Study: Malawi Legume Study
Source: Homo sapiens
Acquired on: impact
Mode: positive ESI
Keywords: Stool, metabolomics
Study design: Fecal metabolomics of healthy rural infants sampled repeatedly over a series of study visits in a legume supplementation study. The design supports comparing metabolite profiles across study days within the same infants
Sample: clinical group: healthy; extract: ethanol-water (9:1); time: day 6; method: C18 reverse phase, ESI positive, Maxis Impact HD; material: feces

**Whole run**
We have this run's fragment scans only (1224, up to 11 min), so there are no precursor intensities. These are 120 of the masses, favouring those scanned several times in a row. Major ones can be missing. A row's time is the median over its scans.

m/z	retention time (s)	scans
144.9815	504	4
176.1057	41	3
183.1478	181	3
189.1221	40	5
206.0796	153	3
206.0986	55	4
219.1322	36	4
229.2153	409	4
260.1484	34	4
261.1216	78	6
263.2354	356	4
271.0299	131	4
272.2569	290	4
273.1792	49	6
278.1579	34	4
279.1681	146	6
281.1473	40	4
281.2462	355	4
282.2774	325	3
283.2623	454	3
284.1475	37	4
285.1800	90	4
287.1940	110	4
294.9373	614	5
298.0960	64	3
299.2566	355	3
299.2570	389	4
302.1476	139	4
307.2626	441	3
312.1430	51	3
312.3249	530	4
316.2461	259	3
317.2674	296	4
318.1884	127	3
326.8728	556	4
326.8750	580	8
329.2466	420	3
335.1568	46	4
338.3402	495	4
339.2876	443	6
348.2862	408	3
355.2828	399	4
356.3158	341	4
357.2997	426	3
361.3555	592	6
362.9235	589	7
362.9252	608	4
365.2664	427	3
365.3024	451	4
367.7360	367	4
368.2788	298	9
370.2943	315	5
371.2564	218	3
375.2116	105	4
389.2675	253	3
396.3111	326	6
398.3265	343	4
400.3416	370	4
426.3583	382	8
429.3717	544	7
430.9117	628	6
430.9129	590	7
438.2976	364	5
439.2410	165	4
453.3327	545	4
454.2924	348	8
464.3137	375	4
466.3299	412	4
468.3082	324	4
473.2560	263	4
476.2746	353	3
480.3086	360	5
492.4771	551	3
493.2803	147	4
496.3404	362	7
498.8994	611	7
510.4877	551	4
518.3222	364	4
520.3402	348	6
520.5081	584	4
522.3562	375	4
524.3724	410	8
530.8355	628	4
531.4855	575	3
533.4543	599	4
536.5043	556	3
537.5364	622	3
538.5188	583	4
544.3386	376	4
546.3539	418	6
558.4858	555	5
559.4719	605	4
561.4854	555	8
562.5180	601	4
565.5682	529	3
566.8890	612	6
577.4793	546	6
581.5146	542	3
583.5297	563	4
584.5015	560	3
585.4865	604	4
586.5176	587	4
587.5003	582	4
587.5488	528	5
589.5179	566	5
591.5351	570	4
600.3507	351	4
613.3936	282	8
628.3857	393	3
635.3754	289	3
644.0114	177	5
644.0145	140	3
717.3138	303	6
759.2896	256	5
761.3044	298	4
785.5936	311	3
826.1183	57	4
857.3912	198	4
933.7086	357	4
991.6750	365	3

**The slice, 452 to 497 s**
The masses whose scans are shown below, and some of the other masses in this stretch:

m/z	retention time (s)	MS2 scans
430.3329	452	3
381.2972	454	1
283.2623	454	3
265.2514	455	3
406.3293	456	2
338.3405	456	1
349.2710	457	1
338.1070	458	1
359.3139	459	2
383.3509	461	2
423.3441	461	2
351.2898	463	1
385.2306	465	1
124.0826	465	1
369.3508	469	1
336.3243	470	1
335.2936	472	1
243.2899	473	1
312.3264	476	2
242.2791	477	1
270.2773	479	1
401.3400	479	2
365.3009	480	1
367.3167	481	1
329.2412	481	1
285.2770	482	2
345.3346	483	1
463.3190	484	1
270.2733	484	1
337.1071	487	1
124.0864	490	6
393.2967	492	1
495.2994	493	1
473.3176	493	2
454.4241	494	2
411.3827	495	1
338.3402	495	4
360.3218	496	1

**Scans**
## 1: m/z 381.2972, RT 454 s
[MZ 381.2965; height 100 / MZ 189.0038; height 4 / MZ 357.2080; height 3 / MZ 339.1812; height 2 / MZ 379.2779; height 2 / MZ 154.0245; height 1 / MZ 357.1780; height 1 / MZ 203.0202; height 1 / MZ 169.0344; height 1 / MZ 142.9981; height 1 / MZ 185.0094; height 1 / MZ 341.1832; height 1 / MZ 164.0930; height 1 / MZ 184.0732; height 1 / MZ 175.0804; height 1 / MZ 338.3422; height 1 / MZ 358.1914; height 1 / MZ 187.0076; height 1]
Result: Tentative composition C23H41O4+. A better scan would help confirm this.

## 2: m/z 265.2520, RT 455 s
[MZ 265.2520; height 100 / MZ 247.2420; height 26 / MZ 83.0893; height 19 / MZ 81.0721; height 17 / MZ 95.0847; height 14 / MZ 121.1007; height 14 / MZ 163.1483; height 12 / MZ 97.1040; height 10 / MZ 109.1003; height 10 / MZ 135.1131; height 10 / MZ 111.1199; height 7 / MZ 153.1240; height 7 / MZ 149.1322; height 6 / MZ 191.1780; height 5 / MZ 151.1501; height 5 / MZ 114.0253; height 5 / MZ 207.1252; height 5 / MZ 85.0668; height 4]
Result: C18H33O+; most likely C18H34O2 as [M+H-H2O]+. No structure assigned.

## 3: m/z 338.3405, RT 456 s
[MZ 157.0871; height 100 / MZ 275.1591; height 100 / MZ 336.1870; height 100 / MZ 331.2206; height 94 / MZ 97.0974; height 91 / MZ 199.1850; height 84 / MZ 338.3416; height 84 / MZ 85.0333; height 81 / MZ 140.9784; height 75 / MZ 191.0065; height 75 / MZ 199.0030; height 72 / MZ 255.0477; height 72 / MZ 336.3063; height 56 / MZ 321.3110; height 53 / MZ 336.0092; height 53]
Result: Tentative composition C22H44NO+. A better scan would help confirm this.

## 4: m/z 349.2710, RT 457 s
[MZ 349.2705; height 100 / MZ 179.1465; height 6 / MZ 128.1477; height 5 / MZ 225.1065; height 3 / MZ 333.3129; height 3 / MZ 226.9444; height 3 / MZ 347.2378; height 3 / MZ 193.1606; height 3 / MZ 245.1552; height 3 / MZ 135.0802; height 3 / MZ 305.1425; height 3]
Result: Tentative composition C22H37O3+. A better scan would help confirm this.

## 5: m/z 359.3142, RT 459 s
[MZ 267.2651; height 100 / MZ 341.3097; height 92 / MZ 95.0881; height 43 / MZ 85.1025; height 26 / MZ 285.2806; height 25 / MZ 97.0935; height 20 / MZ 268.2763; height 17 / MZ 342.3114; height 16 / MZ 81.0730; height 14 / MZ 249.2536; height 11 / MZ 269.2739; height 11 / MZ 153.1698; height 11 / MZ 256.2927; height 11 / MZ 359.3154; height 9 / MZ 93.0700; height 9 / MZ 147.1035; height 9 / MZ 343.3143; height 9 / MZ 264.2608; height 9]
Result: Composition C21H43O4+; not identified further. A better scan would help confirm this.

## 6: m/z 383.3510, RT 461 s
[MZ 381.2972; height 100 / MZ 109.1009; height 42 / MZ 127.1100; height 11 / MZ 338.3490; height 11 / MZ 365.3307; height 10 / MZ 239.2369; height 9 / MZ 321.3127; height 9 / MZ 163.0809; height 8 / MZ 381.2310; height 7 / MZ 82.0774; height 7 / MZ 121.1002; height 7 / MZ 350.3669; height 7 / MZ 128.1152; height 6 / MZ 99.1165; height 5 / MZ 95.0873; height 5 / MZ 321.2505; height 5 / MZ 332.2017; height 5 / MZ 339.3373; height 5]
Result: Composition C24H47O3+; not identified further. A better scan would help confirm this.

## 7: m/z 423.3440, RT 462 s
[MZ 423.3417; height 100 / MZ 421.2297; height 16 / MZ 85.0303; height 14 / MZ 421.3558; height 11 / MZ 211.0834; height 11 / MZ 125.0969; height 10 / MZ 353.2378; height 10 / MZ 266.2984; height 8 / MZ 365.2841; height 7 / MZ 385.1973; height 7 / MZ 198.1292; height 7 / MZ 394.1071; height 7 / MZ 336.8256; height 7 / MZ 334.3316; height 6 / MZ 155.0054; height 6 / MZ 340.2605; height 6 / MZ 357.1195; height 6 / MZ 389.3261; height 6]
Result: Tentative composition C24H48NaO4+. Another ion of the same compound would help confirm this.

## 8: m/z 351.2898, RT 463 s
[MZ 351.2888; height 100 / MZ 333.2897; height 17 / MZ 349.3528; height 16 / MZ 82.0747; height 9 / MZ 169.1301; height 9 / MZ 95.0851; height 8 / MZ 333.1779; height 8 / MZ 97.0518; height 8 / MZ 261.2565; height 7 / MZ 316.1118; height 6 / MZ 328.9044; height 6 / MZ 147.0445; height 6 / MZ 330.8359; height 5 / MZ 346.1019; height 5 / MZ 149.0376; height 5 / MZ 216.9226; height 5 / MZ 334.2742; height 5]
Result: Tentative composition C22H39O3+. A better scan would help confirm this.

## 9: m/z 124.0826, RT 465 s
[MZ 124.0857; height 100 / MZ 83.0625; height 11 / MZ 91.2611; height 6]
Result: Tentative composition C4H11N3Na+. A better scan would help confirm this.

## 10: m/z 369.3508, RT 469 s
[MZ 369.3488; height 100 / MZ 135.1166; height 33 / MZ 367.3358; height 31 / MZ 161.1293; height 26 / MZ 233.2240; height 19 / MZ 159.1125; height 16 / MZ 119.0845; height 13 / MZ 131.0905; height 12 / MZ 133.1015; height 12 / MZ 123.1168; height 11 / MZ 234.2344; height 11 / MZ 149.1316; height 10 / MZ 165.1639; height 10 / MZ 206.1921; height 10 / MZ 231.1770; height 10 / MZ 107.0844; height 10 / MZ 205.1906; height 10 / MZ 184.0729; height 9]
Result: Composition C27H45+; not identified further. A better scan would help confirm this.

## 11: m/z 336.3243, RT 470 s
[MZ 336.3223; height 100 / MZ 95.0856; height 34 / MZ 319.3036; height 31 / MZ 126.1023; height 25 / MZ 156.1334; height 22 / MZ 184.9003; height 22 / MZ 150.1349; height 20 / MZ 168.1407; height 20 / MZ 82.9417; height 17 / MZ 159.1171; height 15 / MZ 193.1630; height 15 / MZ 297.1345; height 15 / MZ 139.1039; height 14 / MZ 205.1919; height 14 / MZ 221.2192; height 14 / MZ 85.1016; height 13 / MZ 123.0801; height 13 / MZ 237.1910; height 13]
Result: Composition C22H42NO+; not identified further. A better scan would help confirm this.

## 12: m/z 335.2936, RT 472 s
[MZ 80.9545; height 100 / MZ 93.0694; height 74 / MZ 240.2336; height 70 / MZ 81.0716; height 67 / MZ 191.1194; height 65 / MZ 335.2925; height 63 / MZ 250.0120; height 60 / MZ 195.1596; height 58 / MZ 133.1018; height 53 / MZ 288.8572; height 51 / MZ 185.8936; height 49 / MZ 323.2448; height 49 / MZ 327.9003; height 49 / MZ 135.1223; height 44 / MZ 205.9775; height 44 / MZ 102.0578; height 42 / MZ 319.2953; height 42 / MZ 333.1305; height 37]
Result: Tentative composition C22H39O2+. A better scan would help confirm this. Some main peaks are unassigned, so the spectrum may be mixed.

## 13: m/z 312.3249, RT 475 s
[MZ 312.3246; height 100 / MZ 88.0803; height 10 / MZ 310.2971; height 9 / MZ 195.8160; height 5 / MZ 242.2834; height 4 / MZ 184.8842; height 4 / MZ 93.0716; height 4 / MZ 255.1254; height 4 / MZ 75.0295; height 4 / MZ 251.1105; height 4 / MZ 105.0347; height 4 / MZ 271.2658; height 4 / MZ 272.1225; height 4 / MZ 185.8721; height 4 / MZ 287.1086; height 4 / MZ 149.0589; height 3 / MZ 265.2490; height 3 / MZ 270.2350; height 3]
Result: Tentative composition C20H42NO+. A better scan would help confirm this.

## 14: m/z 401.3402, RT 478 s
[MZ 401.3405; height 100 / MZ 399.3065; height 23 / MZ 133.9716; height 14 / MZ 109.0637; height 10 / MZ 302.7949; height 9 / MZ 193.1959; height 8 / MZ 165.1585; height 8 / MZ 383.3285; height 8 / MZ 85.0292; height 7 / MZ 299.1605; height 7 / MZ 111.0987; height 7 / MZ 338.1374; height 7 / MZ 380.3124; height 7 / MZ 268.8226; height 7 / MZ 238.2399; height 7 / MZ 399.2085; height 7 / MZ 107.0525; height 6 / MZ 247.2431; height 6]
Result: Tentative composition C27H45O2+.

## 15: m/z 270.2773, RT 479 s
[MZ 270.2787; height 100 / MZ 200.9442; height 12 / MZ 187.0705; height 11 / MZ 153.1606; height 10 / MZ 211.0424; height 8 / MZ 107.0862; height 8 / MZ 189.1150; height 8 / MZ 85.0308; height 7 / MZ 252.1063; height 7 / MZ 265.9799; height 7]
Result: Tentative composition C17H36NO+. A better scan would help confirm this.

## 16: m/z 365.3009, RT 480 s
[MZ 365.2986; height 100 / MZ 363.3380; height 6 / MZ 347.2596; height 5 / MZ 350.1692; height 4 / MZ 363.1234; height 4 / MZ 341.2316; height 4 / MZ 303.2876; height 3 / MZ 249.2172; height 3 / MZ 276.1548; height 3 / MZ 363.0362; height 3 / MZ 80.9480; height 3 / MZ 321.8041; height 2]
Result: Tentative composition C21H42NaO3+. Another ion of the same compound would help confirm this.

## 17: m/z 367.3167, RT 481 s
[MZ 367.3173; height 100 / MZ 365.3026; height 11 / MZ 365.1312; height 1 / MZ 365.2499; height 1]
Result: Tentative composition C21H44NaO3+.

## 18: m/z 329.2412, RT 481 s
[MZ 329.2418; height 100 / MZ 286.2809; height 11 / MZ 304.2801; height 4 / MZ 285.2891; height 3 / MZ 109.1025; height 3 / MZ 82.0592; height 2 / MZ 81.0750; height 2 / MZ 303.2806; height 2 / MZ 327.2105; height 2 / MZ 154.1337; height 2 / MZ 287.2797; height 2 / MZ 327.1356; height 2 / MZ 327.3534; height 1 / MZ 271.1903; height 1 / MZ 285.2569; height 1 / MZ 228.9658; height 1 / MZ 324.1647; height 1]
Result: Tentative composition C20H34NaO2+. Another ion of the same compound would help confirm this.

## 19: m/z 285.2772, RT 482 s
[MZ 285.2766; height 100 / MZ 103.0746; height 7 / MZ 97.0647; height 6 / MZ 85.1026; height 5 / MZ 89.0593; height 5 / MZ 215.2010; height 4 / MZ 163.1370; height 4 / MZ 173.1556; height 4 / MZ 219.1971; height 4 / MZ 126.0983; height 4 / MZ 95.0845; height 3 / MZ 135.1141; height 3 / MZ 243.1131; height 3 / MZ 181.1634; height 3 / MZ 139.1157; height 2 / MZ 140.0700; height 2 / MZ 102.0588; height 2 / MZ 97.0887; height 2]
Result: Composition C18H37O2+; not identified further.

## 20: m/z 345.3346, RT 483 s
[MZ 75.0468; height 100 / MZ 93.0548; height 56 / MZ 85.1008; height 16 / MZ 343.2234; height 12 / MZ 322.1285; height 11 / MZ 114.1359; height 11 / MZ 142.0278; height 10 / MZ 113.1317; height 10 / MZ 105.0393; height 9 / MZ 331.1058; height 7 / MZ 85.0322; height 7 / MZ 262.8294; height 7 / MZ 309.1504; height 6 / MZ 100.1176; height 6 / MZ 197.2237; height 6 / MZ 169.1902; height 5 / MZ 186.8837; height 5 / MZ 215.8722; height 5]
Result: Composition C21H45O3+; not identified further. A better scan would help confirm this. Some main peaks are unassigned, so the spectrum may be mixed.

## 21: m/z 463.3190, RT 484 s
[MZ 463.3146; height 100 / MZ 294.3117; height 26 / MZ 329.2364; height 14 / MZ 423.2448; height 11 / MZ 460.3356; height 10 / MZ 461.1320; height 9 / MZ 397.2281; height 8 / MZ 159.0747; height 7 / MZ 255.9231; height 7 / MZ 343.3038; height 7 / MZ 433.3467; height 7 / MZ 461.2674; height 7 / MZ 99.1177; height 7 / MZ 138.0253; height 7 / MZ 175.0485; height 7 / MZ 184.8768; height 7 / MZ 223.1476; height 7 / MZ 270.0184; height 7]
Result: Tentative composition C29H44NaO3+. Another ion of the same compound would help confirm this.

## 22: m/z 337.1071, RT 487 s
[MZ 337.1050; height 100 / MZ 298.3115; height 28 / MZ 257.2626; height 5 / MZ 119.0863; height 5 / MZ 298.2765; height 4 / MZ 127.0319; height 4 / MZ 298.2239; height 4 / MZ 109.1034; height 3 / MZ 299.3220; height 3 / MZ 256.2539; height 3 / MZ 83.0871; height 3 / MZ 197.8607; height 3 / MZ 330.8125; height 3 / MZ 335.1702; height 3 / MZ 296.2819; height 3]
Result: Tentative composition C18H18NaO5+. A better scan would help confirm this.

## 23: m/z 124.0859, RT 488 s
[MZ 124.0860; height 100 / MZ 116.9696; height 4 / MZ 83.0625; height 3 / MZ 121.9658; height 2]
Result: Composition C6H10N3+; not identified further. A better scan would help confirm this.

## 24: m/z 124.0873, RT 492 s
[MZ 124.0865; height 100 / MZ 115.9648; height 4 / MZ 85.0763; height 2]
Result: Composition C6H10N3+; not identified further. A better scan would help confirm this.

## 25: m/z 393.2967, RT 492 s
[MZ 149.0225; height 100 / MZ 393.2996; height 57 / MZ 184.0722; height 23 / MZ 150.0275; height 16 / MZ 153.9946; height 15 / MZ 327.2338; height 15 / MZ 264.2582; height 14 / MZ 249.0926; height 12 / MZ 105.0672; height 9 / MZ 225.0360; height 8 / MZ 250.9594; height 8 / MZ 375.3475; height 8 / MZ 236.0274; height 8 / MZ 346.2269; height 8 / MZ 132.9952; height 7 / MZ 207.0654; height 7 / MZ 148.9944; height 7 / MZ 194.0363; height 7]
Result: Tentative composition C24H41O4+. A better scan would help confirm this. Confidence 0.88.
Fragment ions:
149.0225 C8H5O3+
327.2338 C22H31O2+
393.2996 C24H41O4+ (precursor)

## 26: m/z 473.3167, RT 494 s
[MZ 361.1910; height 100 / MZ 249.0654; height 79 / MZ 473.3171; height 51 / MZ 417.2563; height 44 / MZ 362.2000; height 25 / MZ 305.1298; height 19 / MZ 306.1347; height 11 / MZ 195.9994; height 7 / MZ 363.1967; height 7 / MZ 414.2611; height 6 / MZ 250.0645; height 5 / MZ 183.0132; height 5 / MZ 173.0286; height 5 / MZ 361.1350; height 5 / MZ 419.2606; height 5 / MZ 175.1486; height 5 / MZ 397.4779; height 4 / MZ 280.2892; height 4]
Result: C29H46O3P+; most likely C29H45O3P as [M+H]+. No structure assigned. Confidence 0.90. Class: Benzene and substituted derivatives.
Fragment ions:
175.1486 C13H19+
249.0654 C13H14O3P+
305.1298 C17H22O3P+
361.1910 C21H30O3P+
417.2563 C25H38O3P+ loss of C4H8
473.3171 C29H46O3P+ (precursor)
Structure candidates for C29H45O3P [M+H]+, most likely first:
0.25 CC(C)(C)c1ccc(OP(C)(=O)Oc2ccc(C(C)(C)C)cc2C(C)(C)C)c(C(C)(C)C)c1
0.14 bis(2,4-ditert-butylphenyl) methyl phosphite, COP(Oc1ccc(C(C)(C)C)cc1C(C)(C)C)Oc1ccc(C(C)(C)C)cc1C(C)(C)C
0.11 Cc1cc(C(C)(C)C)c(OP(O)Oc2ccc(C(C)(C)C)cc2C(C)(C)C)c(C(C)(C)C)c1
0.50 not listed

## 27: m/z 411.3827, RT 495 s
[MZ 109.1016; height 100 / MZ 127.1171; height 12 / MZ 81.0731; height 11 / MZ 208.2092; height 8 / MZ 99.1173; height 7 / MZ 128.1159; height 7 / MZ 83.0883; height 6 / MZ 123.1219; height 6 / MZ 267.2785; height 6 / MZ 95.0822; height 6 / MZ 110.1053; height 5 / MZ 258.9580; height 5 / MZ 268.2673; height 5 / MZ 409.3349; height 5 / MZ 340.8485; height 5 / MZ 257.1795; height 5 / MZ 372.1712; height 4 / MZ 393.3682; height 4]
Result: Tentative composition C26H51O3+. Confidence 0.63.
Fragment ions:
99.1173 C7H15+
109.1016 C8H13+
393.3682 C26H49O2+ loss of H2O

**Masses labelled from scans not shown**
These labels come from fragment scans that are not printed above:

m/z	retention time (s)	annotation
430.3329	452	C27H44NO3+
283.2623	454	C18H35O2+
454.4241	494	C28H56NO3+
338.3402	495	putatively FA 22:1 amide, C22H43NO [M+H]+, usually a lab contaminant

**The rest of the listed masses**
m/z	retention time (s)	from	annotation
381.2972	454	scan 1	tentatively C23H41O4+
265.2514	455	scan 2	probably C18H34O2 [M+H-H2O]+
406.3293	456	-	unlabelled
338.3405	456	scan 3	tentatively C22H44NO+
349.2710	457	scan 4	tentatively C22H37O3+
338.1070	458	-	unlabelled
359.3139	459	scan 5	probably C21H43O4+
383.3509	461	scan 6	probably C24H47O3+
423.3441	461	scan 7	tentatively C24H48NaO4+
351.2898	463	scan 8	tentatively C22H39O3+
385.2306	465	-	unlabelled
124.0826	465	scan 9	tentatively C4H11N3Na+
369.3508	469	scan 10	probably C27H45+
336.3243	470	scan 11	probably C22H42NO+
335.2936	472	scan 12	tentatively C22H39O2+ (the spectrum may be mixed)
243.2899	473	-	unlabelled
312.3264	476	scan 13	tentatively C20H42NO+
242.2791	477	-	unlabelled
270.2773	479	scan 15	tentatively C17H36NO+
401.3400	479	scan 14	tentatively C27H45O2+
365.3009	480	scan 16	tentatively C21H42NaO3+
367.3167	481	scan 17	tentatively C21H44NaO3+
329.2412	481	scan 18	tentatively C20H34NaO2+
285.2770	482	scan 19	probably C18H37O2+
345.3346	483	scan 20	probably C21H45O3+ (the spectrum may be mixed)
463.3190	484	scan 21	tentatively C29H44NaO3+
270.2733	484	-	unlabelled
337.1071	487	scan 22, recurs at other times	tentatively C18H18NaO5+ (perhaps background, or a peak's tail)
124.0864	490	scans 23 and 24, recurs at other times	probably C6H10N3+ (perhaps background, or a peak's tail)
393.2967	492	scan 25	tentatively C24H41O4+
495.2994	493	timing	probably [M+Na]+ of the molecule that gives 473.3176 (C29H45O3P)
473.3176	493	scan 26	probably C29H45O3P [M+H]+
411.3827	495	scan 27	tentatively C26H51O3+
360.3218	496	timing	probably [M+Na]+ of the molecule that gives 338.3402 (putatively FA 22:1 amide), usually a lab contaminant

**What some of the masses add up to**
- At 493 s, 2 masses probably come from one molecule, C29H45O3P: 473.3176 [M+H]+ and 495.2994 [M+Na]+.
- At 495 s, 2 masses probably come from one molecule, putatively FA 22:1 amide (C22H43NO), usually a lab contaminant: 338.3402 [M+H]+ and 360.3218 [M+Na]+.